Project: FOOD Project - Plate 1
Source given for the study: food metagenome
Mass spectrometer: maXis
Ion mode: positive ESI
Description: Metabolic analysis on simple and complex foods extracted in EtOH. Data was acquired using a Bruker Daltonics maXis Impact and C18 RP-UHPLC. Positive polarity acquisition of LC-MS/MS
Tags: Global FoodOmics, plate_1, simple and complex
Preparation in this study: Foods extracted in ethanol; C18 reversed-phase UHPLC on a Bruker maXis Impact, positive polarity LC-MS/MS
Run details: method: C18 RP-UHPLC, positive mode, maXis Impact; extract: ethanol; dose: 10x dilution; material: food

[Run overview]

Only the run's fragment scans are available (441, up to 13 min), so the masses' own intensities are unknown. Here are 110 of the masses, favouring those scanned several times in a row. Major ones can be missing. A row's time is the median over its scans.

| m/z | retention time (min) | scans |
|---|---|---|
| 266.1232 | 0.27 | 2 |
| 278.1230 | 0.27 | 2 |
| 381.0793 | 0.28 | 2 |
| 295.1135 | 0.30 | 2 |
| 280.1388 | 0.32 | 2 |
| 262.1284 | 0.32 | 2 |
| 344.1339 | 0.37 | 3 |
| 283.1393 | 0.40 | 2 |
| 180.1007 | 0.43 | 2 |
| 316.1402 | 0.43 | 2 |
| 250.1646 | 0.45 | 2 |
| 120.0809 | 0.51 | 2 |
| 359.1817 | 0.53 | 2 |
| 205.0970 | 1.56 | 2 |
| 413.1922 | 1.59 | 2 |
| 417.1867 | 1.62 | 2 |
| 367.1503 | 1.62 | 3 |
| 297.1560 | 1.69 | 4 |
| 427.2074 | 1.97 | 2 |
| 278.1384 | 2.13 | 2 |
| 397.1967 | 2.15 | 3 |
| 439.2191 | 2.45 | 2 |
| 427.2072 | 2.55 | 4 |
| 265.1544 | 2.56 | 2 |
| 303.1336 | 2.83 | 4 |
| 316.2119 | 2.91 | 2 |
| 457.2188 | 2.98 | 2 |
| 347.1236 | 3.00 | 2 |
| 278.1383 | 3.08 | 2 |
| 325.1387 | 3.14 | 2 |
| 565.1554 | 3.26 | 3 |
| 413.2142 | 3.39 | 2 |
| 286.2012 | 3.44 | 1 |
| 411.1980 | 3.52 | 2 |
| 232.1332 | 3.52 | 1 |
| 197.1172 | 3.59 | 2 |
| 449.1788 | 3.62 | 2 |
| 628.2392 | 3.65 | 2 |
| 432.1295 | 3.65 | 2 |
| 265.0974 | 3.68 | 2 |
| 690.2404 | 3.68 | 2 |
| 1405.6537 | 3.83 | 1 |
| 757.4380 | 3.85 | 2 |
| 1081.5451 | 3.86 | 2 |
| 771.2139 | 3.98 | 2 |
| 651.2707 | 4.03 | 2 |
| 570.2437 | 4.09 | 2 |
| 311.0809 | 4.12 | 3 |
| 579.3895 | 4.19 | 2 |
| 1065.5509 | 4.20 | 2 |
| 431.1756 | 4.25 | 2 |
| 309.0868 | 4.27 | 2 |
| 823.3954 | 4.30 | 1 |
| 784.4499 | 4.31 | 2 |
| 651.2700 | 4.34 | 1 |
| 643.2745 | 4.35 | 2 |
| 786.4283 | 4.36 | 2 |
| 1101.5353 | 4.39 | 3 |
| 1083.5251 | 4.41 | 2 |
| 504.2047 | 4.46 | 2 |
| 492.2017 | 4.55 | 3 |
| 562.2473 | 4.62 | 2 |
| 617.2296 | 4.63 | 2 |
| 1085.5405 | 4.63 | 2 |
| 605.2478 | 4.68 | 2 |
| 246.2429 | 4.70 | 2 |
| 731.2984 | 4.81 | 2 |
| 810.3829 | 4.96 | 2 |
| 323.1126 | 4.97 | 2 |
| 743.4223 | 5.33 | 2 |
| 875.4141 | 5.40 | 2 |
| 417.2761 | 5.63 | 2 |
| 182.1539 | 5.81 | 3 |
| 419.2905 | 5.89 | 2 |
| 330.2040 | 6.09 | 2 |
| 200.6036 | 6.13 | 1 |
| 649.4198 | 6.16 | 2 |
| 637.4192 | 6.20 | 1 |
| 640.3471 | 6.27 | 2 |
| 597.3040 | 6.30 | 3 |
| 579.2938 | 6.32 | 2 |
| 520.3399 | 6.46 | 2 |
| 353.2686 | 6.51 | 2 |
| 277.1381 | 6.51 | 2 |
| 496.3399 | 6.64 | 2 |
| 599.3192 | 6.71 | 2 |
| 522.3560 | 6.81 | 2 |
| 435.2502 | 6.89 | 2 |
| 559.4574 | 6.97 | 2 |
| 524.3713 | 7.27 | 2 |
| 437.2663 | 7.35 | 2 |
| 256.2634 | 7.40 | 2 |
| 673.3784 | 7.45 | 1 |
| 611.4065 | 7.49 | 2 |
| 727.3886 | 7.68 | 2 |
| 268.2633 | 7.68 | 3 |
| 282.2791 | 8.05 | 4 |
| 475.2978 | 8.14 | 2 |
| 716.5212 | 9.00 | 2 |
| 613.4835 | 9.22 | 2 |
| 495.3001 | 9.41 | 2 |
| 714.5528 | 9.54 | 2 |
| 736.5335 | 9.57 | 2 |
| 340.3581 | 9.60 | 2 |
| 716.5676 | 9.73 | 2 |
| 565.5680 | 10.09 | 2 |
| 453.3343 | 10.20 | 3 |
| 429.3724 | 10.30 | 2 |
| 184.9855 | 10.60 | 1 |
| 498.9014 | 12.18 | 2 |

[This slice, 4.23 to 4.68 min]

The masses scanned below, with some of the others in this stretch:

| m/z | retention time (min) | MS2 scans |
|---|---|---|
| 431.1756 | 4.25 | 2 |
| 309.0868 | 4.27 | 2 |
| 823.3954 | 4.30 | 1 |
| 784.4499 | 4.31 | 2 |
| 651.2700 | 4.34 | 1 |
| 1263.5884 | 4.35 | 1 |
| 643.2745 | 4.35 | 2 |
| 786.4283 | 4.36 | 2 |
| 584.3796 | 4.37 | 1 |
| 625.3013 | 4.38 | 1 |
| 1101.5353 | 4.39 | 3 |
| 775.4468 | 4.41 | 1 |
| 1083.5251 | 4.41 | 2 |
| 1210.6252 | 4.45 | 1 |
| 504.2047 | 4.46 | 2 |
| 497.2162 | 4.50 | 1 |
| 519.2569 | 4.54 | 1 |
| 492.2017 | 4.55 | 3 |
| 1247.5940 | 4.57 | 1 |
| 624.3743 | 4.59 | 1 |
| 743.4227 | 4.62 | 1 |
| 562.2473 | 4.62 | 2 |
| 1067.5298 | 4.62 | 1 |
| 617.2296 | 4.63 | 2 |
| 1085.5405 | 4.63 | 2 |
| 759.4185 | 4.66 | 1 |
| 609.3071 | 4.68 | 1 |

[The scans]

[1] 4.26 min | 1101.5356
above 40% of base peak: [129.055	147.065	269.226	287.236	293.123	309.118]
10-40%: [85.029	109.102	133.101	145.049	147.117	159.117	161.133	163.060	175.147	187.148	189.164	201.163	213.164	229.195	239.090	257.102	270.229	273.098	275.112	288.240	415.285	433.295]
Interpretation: Tentatively C=CC(C)(CCC=C(CO)CCC=C(C)CCC=C(C)COC1OC(COC2OC(C)C(O)C(O)C2O)C(OC2OC(C)C(O)C(O)C2O)C(O)C1O)OC1OC(CO)C(OC2OC(CO)C(O)C(O)C2O)C(O)C1O or a related isomer (C50H84O26, [M+H]+). Confidence 0.52. Likely class: Prenol lipids.
Possible structures for C50H84O26 [M+H]+ (probability): C=CC(C)(CCC=C(CO)CCC=C(C)CCC=C(C)COC1OC(COC2OC(C)C(O)C(O)C2O)C(OC2OC(C)C(O)C(O)C2O)C(O)C1O)OC1OC(CO)C(OC2OC(CO)C(O)C(O)C2O)C(O)C1O (0.08); C=CC(C)(CCC=C(C)CCC=C(C)C(O)CC=C(C)COC1OC(COC2OC(C)C(O)C(O)C2O)C(OC2OC(C)C(O)C(O)C2O)C(O)C1O)OC1OC(CO)C(O)C(O)C1OC1OC(CO)C(O)C(O)C1O (0.06); Capsianoside III, C=CC(C)(CCC=C(C)CCC=C(C)CCC=C(C)COC1OC(CO)C(O)C(O)C1OC1OC(COC2OC(C)C(O)C(O)C2O)C(O)C(O)C1O)OC1OC(CO)C(O)C(O)C1OC1OC(CO)C(O)C(O)C1O (0.03); something else (0.83)
Peak assignments: 85.029 = C4H5O2+; 109.102 = C8H13+; 129.055 = C6H9O3+; 133.101 = C10H13+; 145.049 = C6H9O4+; 147.065 = C6H11O4+; 147.117 = C11H15+; 159.117 = C12H15+; 161.133 = C12H17+; 163.060 = C6H11O5+; 175.147 = C13H19+; 187.148 = C14H19+; 189.164 = C14H21+; 201.163 = C15H21+; 213.164 = C16H21+; 229.195 = C17H25+; 257.102 = C12H17O6+; 269.226 = C20H29+; 273.098 = C12H17O7+; 275.112 = C12H19O7+; 287.236 = C20H31O+; 293.123 = C12H21O8+; 309.118 = C12H21O9+; 415.285 = C26H39O4+; 433.295 = C26H41O5+

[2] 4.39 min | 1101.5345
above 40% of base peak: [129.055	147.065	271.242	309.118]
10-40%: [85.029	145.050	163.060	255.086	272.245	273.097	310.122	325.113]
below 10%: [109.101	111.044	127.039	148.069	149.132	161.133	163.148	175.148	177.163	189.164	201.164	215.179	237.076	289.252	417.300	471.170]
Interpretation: Ion C50H85O26+, likely [M+H]+ of C50H84O26; structure open. Confidence 0.98. Likely class: Prenol lipids.
Possible structures for C50H84O26 [M+H]+ (probability): C=CC(C)(CCC=C(C)CCC=C(C)CCC=C(C)COC1OC(COC2OC(C)C(O)C(O)C2O)C(O)C(O)C1OC1OC(CO)C(O)C(O)C1O)OC1OC(CO)C(O)C(O)C1OC1OC(CO)C(O)C(O)C1O (0.20); Capsianoside III, C=CC(C)(CCC=C(C)CCC=C(C)CCC=C(C)COC1OC(CO)C(O)C(O)C1OC1OC(COC2OC(C)C(O)C(O)C2O)C(O)C(O)C1O)OC1OC(CO)C(O)C(O)C1OC1OC(CO)C(O)C(O)C1O (0.17); C=CC(C)(CCC=C(C)CCC=C(C)CCC=C(C)COC1OC(COC2OC(C)C(O)C(O)C2O)C(O)C(O)C1OC1OC(CO)C(O)C(O)C1O)OC1OC(CO)C(OC2OC(CO)C(O)C(O)C2O)C(O)C1O (0.05); C=CC(C)(CCC=C(C)CCC=C(C)C(O)CC=C(C)COC1OC(COC2OC(C)C(O)C(O)C2O)C(OC2OC(C)C(O)C(O)C2O)C(O)C1O)OC1OC(CO)C(O)C(O)C1OC1OC(CO)C(O)C(O)C1O (0.04); something else (0.54)
Peak assignments: 85.029 = C4H5O2+; 109.101 = C8H13+; 111.044 = C6H7O2+; 127.039 = C6H7O3+; 129.055 = C6H9O3+; 145.050 = C6H9O4+; 147.065 = C6H11O4+; 149.132 = C11H17+; 161.133 = C12H17+; 163.060 = C6H11O5+; 163.148 = C12H19+; 175.148 = C13H19+; 177.163 = C13H21+; 189.164 = C14H21+; 201.164 = C15H21+; 215.179 = C16H23+; 237.076 = C12H13O5+; 255.086 = C12H15O6+; 271.242 = C20H31+; 273.097 = C12H17O7+; 289.252 = C20H33O+; 309.118 = C12H21O9+; 325.113 = C12H21O10+; 417.300 = C26H41O4+; 471.170 = C18H31O14+

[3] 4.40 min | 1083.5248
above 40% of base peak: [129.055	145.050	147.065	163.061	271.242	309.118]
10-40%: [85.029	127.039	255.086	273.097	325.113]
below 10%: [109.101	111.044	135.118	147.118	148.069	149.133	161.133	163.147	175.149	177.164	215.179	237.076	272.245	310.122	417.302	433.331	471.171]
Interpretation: Comes out with scan 1, and together they fit one molecule, C50H84O26, as [M+H]+ there and [M+H-H2O]+ here. So this ion is probably C50H83O25+.
Peak assignments: 85.029 = C4H5O2+; 109.101 = C8H13+; 111.044 = C6H7O2+; 127.039 = C6H7O3+; 129.055 = C6H9O3+; 145.050 = C6H9O4+; 147.065 = C6H11O4+; 147.118 = C11H15+; 149.133 = C11H17+; 161.133 = C12H17+; 163.061 = C6H11O5+; 163.147 = C12H19+; 237.076 = C12H13O5+; 255.086 = C12H15O6+; 271.242 = C20H31+; 273.097 = C12H17O7+; 309.118 = C12H21O9+; 325.113 = C12H21O10+; 417.302 = C26H41O4+; 471.171 = C18H31O14+

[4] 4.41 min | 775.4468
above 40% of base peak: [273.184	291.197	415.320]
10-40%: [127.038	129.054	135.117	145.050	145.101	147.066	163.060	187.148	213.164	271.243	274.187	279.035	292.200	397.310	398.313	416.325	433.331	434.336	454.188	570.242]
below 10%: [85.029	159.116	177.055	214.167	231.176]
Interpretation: Tentative composition C39H67O15+. Confidence 0.88. Likely class: Steroids and steroid derivatives.
Peak assignments: 85.029 = C4H5O2+; 129.054 = C6H9O3+; 135.117 = C10H15+; 145.050 = C6H9O4+; 145.101 = C11H13+; 147.066 = C6H11O4+; 159.116 = C12H15+; 163.060 = C6H11O5+; 177.055 = C10H9O3+; 187.148 = C14H19+; 213.164 = C16H21+; 271.243 = C20H31+; 279.035 = C9H11O10+; 291.197 = C18H27O3+; 397.310 = C27H41O2+; 415.320 = C27H43O3+; 433.331 = C27H45O4+

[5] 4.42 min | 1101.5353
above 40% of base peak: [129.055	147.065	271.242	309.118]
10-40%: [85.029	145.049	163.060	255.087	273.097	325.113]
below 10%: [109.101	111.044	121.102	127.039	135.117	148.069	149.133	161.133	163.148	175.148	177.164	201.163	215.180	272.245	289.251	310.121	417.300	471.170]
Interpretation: Ion C50H85O26+, likely [M+H]+ of C50H84O26; structure open. Confidence 0.98. Likely class: Prenol lipids.
Possible structures for C50H84O26 [M+H]+ (probability): C=CC(C)(CCC=C(C)CCC=C(C)CCC=C(C)COC1OC(COC2OC(C)C(O)C(O)C2O)C(O)C(O)C1OC1OC(CO)C(O)C(O)C1O)OC1OC(CO)C(O)C(O)C1OC1OC(CO)C(O)C(O)C1O (0.20); Capsianoside III, C=CC(C)(CCC=C(C)CCC=C(C)CCC=C(C)COC1OC(CO)C(O)C(O)C1OC1OC(COC2OC(C)C(O)C(O)C2O)C(O)C(O)C1O)OC1OC(CO)C(O)C(O)C1OC1OC(CO)C(O)C(O)C1O (0.17); C=CC(C)(CCC=C(C)CCC=C(C)CCC=C(C)COC1OC(COC2OC(C)C(O)C(O)C2O)C(O)C(O)C1OC1OC(CO)C(O)C(O)C1O)OC1OC(CO)C(OC2OC(CO)C(O)C(O)C2O)C(O)C1O (0.05); C=CC(C)(CCC=C(C)CCC=C(C)C(O)CC=C(C)COC1OC(COC2OC(C)C(O)C(O)C2O)C(OC2OC(C)C(O)C(O)C2O)C(O)C1O)OC1OC(CO)C(O)C(O)C1OC1OC(CO)C(O)C(O)C1O (0.04); something else (0.54)
Peak assignments: 85.029 = C4H5O2+; 109.101 = C8H13+; 111.044 = C6H7O2+; 121.102 = C9H13+; 127.039 = C6H7O3+; 129.055 = C6H9O3+; 135.117 = C10H15+; 145.049 = C6H9O4+; 147.065 = C6H11O4+; 149.133 = C11H17+; 161.133 = C12H17+; 163.060 = C6H11O5+; 163.148 = C12H19+; 175.148 = C13H19+; 177.164 = C13H21+; 201.163 = C15H21+; 215.180 = C16H23+; 255.087 = C12H15O6+; 271.242 = C20H31+; 273.097 = C12H17O7+; 309.118 = C12H21O9+; 325.113 = C12H21O10+; 417.300 = C26H41O4+; 471.170 = C18H31O14+

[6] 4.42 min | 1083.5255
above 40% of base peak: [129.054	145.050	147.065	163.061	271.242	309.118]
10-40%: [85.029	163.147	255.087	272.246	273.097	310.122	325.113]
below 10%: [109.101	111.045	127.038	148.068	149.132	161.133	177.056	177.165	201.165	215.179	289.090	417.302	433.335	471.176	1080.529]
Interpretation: Comes out with scan 1, and the two masses fit one molecule, C50H84O26, as [M+H]+ there and [M+H-H2O]+ here. That would make the ion C50H83O25+.
Peak assignments: 85.029 = C4H5O2+; 109.101 = C8H13+; 111.045 = C6H7O2+; 129.054 = C6H9O3+; 145.050 = C6H9O4+; 147.065 = C6H11O4+; 149.132 = C11H17+; 161.133 = C12H17+; 163.061 = C6H11O5+; 201.165 = C15H21+; 215.179 = C16H23+; 255.087 = C12H15O6+; 271.242 = C20H31+; 273.097 = C12H17O7+; 309.118 = C12H21O9+; 325.113 = C12H21O10+; 417.302 = C26H41O4+; 471.176 = C36H23O+

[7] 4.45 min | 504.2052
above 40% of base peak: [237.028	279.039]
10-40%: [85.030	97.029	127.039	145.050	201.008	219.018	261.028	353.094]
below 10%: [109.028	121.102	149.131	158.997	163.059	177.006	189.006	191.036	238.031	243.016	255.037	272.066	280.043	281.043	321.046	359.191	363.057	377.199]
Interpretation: By mass alone: 127.039 C6H7O3+, 121.102 C9H13+, 109.028 C6H5O2+, 97.029 C5H5O2+.

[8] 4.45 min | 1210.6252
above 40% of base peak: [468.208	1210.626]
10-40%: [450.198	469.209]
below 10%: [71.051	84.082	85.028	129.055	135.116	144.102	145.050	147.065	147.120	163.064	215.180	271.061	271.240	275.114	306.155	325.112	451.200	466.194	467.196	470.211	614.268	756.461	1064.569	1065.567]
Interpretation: Tentative composition C57H96NO26+. Confidence 0.54.
Peak assignments: 84.082 = C5H10N+; 85.028 = C4H5O2+; 129.055 = C6H9O3+; 144.102 = C7H14NO2+; 147.065 = C6H11O4+; 450.198 = C19H32NO11+; 466.194 = C19H32NO12+; 468.208 = C19H34NO12+; 1210.626 = C57H96NO26+ precursor

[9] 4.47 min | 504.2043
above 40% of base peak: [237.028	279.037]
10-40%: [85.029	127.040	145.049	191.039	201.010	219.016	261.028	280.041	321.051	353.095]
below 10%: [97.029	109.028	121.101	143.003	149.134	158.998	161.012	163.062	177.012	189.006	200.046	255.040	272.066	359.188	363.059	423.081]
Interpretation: By mass alone: 121.101 C9H13+, 97.029 C5H5O2+, 85.029 C4H5O2+.

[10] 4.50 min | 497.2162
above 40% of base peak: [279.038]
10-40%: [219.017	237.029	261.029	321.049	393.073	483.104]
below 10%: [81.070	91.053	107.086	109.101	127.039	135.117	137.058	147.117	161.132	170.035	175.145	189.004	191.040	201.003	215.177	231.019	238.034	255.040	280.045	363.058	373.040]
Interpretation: By mass alone: 147.117 C11H15+, 135.117 C10H15+, 107.086 C8H11+.

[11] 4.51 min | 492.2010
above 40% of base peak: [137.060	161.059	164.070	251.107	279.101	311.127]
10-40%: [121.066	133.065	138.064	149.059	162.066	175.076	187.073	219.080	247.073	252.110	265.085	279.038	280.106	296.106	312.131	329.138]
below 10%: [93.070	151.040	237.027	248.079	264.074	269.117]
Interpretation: [M+H]+ of C28H29NO7; best candidate, uncertain: COc1cc(C2Oc3c(OC)cc(C=CC(=O)NCCc4ccc(O)cc4)cc3C2CO)ccc1O. Confidence 0.50. Likely class: 2-arylbenzofuran flavonoids. This scan alone may not settle the call.
Possible structures for C28H29NO7 [M+H]+ (probability): COc1cc(C2Oc3c(OC)cc(C=CC(=O)NCCc4ccc(O)cc4)cc3C2CO)ccc1O (0.50); something else (0.50)
Peak assignments: 93.070 = C7H9+; 121.066 = C8H9O+; 133.065 = C9H9O+; 137.060 = C8H9O2+; 149.059 = C9H9O2+; 161.059 = C10H9O2+; 175.076 = C11H11O2+; 219.080 = C16H11O+; 251.107 = C17H15O2+; 269.117 = C17H17O3+; 279.038 = C12H9NO7+•; 279.101 = C18H15O3+; 296.106 = C18H16O4+•; 311.127 = C19H19O4+; 329.138 = C19H21O5+

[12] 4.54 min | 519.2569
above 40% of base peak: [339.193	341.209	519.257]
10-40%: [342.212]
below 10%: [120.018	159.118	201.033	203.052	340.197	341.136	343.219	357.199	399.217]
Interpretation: Ion C26H40NaO9+, likely [M+Na]+ of C26H40O9; structure open. Confidence 0.95.
Peak assignments: 203.052 = C6H12NaO6+; 339.193 = C20H28NaO3+; 341.209 = C20H30NaO3+; 519.257 = C26H40NaO9+ precursor

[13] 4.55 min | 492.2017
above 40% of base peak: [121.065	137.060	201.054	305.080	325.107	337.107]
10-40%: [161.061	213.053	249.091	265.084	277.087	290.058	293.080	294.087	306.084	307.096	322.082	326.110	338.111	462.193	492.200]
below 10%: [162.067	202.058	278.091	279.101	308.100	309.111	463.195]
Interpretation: [M+H]+ of C28H29NO7; best candidate, uncertain: COc1cc(C2Oc3c(OC)cc(C=CC(=O)NCCc4ccc(O)cc4)cc3C2CO)ccc1O. Confidence 0.52. Likely class: 2-arylbenzofuran flavonoids.
Possible structures for C28H29NO7 [M+H]+ (probability): COc1cc(C2Oc3c(OC)cc(C=CC(=O)NCCc4ccc(O)cc4)cc3C2CO)ccc1O (0.52); something else (0.48)
Peak assignments: 121.065 = C8H9O+; 137.060 = C8H9O2+; 161.061 = C10H9O2+; 201.054 = C12H9O3+; 249.091 = C17H13O2+; 277.087 = C18H13O3+; 279.101 = C18H15O3+; 290.058 = C18H10O4+•; 293.080 = C18H13O4+; 305.080 = C19H13O4+; 309.111 = C19H17O4+; 325.107 = C19H17O5+; 337.107 = C20H17O5+; 462.193 = C27H28NO6+ loss of CH2O; 492.200 = C28H30NO7+ precursor

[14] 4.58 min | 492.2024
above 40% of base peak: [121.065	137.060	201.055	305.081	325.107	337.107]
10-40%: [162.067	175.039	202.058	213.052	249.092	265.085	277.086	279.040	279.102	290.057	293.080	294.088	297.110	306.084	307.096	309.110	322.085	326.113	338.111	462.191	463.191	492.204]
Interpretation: [M+H]+ of C28H29NO7; best candidate, uncertain: COc1cc(C2Oc3c(OC)cc(C=CC(=O)NCCc4ccc(O)cc4)cc3C2CO)ccc1O. Confidence 0.52. Likely class: 2-arylbenzofuran flavonoids.
Possible structures for C28H29NO7 [M+H]+ (probability): COc1cc(C2Oc3c(OC)cc(C=CC(=O)NCCc4ccc(O)cc4)cc3C2CO)ccc1O (0.52); something else (0.48)
Peak assignments: 121.065 = C8H9O+; 137.060 = C8H9O2+; 162.067 = C10H10O2+•; 175.039 = C10H7O3+; 201.055 = C12H9O3+; 249.092 = C17H13O2+; 277.086 = C18H13O3+; 279.102 = C18H15O3+; 290.057 = C18H10O4+•; 293.080 = C18H13O4+; 294.088 = C18H14O4+•; 305.081 = C19H13O4+; 322.085 = C19H14O5+•; 325.107 = C19H17O5+; 337.107 = C20H17O5+; 462.191 = C27H28NO6+ loss of CH2O; 492.204 = C28H30NO7+ precursor

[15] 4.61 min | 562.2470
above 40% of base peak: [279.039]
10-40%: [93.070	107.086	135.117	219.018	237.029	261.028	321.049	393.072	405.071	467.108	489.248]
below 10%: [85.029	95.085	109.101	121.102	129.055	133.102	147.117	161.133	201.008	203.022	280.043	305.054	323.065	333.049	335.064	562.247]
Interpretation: By mass alone: 161.133 C12H17+, 147.117 C11H15+, 135.117 C10H15+, 133.102 C10H13+, 129.055 C6H9O3+, 121.102 C9H13+, 109.101 C8H13+, 107.086 C8H11+, 95.085 C7H11+, 93.070 C7H9+, 85.029 C4H5O2+.

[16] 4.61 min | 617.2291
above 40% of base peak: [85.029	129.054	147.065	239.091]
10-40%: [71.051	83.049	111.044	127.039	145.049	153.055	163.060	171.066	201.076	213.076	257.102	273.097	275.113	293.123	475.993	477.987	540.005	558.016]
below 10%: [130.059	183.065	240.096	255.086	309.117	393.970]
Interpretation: Ion formula C24H41O18+; adduct and structure open. Confidence 0.95.
Peak assignments: 83.049 = C5H7O+; 85.029 = C4H5O2+; 111.044 = C6H7O2+; 127.039 = C6H7O3+; 129.054 = C6H9O3+; 145.049 = C6H9O4+; 147.065 = C6H11O4+; 153.055 = C8H9O3+; 163.060 = C6H11O5+; 171.066 = C8H11O4+; 183.065 = C9H11O4+; 201.076 = C9H13O5+; 213.076 = C10H13O5+; 239.091 = C12H15O5+; 255.086 = C12H15O6+; 257.102 = C12H17O6+; 273.097 = C12H17O7+; 275.113 = C12H19O7+; 293.123 = C12H21O8+

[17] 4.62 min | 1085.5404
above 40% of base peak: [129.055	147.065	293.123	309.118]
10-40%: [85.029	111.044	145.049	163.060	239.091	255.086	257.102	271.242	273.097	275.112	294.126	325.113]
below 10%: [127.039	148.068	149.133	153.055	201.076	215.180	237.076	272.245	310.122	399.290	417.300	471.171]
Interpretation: Putatively Capsianoside ii (C50H84O25, [M+H]+): C(C)(=CCCC(C)=CCCC(C)=CCCC(C)(C=C)OC1OC(CO)C(O)C(O)C1OC1OC(CO)C(O)C(O)C1O)COC1OC(C)C(O)C(OC2OC(COC3OC(C)C(O)C(O)C3O)C(O)C(O)C2O)C1O Regioisomers cannot be ruled out by MS2. (Lipids and lipid-like molecules / Prenol lipids).
Peak assignments: 85.029 = C4H5O2+; 111.044 = C6H7O2+; 127.039 = C6H7O3+; 129.055 = C6H9O3+; 145.049 = C6H9O4+; 147.065 = C6H11O4+; 149.133 = C11H17+; 153.055 = C8H9O3+; 163.060 = C6H11O5+; 201.076 = C9H13O5+; 215.180 = C16H23+; 237.076 = C12H13O5+; 239.091 = C12H15O5+; 255.086 = C12H15O6+; 257.102 = C12H17O6+; 271.242 = C20H31+; 273.097 = C12H17O7+; 275.112 = C12H19O7+; 293.123 = C12H21O8+; 309.118 = C12H21O9+; 325.113 = C12H21O10+; 399.290 = C26H39O3+; 417.300 = C26H41O4+; 471.171 = C18H31O14+

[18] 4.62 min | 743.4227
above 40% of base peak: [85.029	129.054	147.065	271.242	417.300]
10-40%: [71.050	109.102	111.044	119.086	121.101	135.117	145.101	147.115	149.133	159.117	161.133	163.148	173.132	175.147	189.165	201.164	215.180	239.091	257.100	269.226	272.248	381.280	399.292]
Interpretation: Ion C38H63O14+, likely [M+H]+ of C38H62O14; structure open. Confidence 0.77. Likely class: Prenol lipids.
Peak assignments: 71.050 = C4H7O+; 85.029 = C4H5O2+; 109.102 = C8H13+; 111.044 = C6H7O2+; 119.086 = C9H11+; 121.101 = C9H13+; 129.054 = C6H9O3+; 135.117 = C10H15+; 145.101 = C11H13+; 147.065 = C6H11O4+; 149.133 = C11H17+; 159.117 = C12H15+; 161.133 = C12H17+; 163.148 = C12H19+; 173.132 = C13H17+; 189.165 = C14H21+; 201.164 = C15H21+; 215.180 = C16H23+; 239.091 = C12H15O5+; 269.226 = C20H29+; 271.242 = C20H31+; 381.280 = C26H37O2+; 399.292 = C26H39O3+; 417.300 = C26H41O4+

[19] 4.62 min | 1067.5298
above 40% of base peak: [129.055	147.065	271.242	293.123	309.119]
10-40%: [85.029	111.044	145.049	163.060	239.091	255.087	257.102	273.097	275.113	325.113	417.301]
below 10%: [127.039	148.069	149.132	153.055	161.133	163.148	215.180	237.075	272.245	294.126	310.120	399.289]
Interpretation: Appears at about the same time as scan 17, and together they fit one molecule, C50H84O25, as [M+H]+ there and [M+H-H2O]+ here. The ion is then C50H83O24+.
Peak assignments: 85.029 = C4H5O2+; 111.044 = C6H7O2+; 127.039 = C6H7O3+; 129.055 = C6H9O3+; 145.049 = C6H9O4+; 147.065 = C6H11O4+; 149.132 = C11H17+; 153.055 = C8H9O3+; 161.133 = C12H17+; 163.060 = C6H11O5+; 163.148 = C12H19+; 215.180 = C16H23+; 237.075 = C12H13O5+; 239.091 = C12H15O5+; 255.087 = C12H15O6+; 257.102 = C12H17O6+; 271.242 = C20H31+; 273.097 = C12H17O7+; 275.113 = C12H19O7+; 293.123 = C12H21O8+; 309.119 = C12H21O9+; 325.113 = C12H21O10+; 399.289 = C26H39O3+; 417.301 = C26H41O4+

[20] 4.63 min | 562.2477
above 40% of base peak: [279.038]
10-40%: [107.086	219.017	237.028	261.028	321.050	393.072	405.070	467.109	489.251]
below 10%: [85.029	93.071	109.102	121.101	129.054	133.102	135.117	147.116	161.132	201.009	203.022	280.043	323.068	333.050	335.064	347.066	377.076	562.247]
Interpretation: By mass alone: 135.117 C10H15+, 107.086 C8H11+.

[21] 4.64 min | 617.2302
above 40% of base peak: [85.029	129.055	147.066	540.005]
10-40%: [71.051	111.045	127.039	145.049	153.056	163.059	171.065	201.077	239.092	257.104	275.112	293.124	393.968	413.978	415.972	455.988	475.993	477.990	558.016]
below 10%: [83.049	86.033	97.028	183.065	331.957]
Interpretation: Losses from the precursor: C12H20O10 to 293.124. By mass alone: 129.055 C6H9O3+, 111.045 C6H7O2+, 97.028 C5H5O2+, 83.049 C5H7O+.

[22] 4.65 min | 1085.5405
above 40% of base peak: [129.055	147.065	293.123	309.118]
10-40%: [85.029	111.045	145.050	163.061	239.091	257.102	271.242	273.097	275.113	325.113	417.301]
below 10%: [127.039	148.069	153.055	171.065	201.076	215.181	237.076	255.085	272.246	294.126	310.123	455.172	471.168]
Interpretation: Neutral formula C50H84O25 ([M+H]+); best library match Capsianoside ii, SMILES C=CC(C)(CCC=C(C)CCC=C(C)CCC=C(C)COC1OC(C)C(O)C(OC2OC(COC3OC(C)C(O)C(O)C3O)C(O)C(O)C2O)C1O)OC1OC(CO)C(O)C(O)C1OC1OC(CO)C(O)C(O)C1O. Regioisomers cannot be ruled out by MS2. Class: Prenol lipids.
Peak assignments: 85.029 = C4H5O2+; 111.045 = C6H7O2+; 127.039 = C6H7O3+; 129.055 = C6H9O3+; 145.050 = C6H9O4+; 147.065 = C6H11O4+; 153.055 = C8H9O3+; 163.061 = C6H11O5+; 171.065 = C8H11O4+; 201.076 = C9H13O5+; 237.076 = C12H13O5+; 239.091 = C12H15O5+; 257.102 = C12H17O6+; 271.242 = C20H31+; 273.097 = C12H17O7+; 275.113 = C12H19O7+; 293.123 = C12H21O8+; 309.118 = C12H21O9+; 325.113 = C12H21O10+; 417.301 = C26H41O4+; 455.172 = C25H27O8+

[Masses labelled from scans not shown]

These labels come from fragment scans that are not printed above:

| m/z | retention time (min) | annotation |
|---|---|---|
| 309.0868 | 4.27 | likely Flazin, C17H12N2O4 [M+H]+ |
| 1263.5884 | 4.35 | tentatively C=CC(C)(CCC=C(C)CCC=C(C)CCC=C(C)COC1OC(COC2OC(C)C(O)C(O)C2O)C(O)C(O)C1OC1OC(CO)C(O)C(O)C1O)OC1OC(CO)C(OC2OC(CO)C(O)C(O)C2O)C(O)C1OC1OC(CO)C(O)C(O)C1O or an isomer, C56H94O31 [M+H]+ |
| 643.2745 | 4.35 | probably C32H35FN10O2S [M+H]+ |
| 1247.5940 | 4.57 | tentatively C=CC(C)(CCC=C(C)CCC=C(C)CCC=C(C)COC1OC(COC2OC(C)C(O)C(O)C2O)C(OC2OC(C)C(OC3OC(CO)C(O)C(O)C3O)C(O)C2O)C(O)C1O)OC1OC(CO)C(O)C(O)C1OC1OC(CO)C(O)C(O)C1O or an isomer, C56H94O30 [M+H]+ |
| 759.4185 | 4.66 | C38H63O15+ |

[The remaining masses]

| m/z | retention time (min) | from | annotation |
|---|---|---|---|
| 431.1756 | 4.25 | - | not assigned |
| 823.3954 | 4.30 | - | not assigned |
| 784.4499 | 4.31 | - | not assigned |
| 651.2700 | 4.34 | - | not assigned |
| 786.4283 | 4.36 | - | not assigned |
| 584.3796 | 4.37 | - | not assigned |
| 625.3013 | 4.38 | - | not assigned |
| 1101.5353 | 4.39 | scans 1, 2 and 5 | tentatively C=CC(C)(CCC=C(CO)CCC=C(C)CCC=C(C)COC1OC(COC2OC(C)C(O)C(O)C2O)C(OC2OC(C)C(O)C(O)C2O)C(O)C1O)OC1OC(CO)C(OC2OC(CO)C(O)C(O)C2O)C(O)C1O or an isomer, C50H84O26 [M+H]+ |
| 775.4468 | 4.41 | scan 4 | tentatively C39H67O15+ |
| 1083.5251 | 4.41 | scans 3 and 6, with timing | probably [M+H-H2O]+ of the molecule that gives 1101.5353 (C50H84O26) |
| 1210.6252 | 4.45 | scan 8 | tentatively C57H96NO26+ |
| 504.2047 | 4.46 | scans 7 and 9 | not assigned |
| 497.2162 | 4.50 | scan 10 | not assigned |
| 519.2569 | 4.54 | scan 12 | probably C26H40O9 [M+Na]+ |
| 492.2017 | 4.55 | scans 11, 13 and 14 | tentatively COc1cc(C2Oc3c(OC)cc(C=CC(=O)NCCc4ccc(O)cc4)cc3C2CO)ccc1O, C28H29NO7 [M+H]+ |
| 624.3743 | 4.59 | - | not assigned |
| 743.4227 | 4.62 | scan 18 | probably C38H62O14 [M+H]+ |
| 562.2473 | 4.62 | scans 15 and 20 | not assigned |
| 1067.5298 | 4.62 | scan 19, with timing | probably [M+H-H2O]+ of the molecule that gives 1085.5405 (putatively Capsianoside ii or an isomer) |
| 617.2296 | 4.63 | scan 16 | C24H41O18+ |
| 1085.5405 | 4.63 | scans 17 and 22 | putatively Capsianoside ii or an isomer, C50H84O25 [M+H]+ |
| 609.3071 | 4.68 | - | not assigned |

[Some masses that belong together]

- At 4.39 min, 2 masses probably come from one molecule, tentatively C=CC(C)(CCC=C(CO)CCC=C(C)CCC=C(C)COC1OC(COC2OC(C)C(O)C(O)C2O)C(OC2OC(C)C(O)C(O)C2O)C(O)C1O)OC1OC(CO)C(OC2OC(CO)C(O)C(O)C2O)C(O)C1O or an isomer (C50H84O26): 1101.5353 [M+H]+ and 1083.5251 [M+H-H2O]+.
- At 4.63 min, 2 masses probably come from one molecule, putatively Capsianoside ii or an isomer (C50H84O25): 1085.5405 [M+H]+ and 1067.5298 [M+H-H2O]+.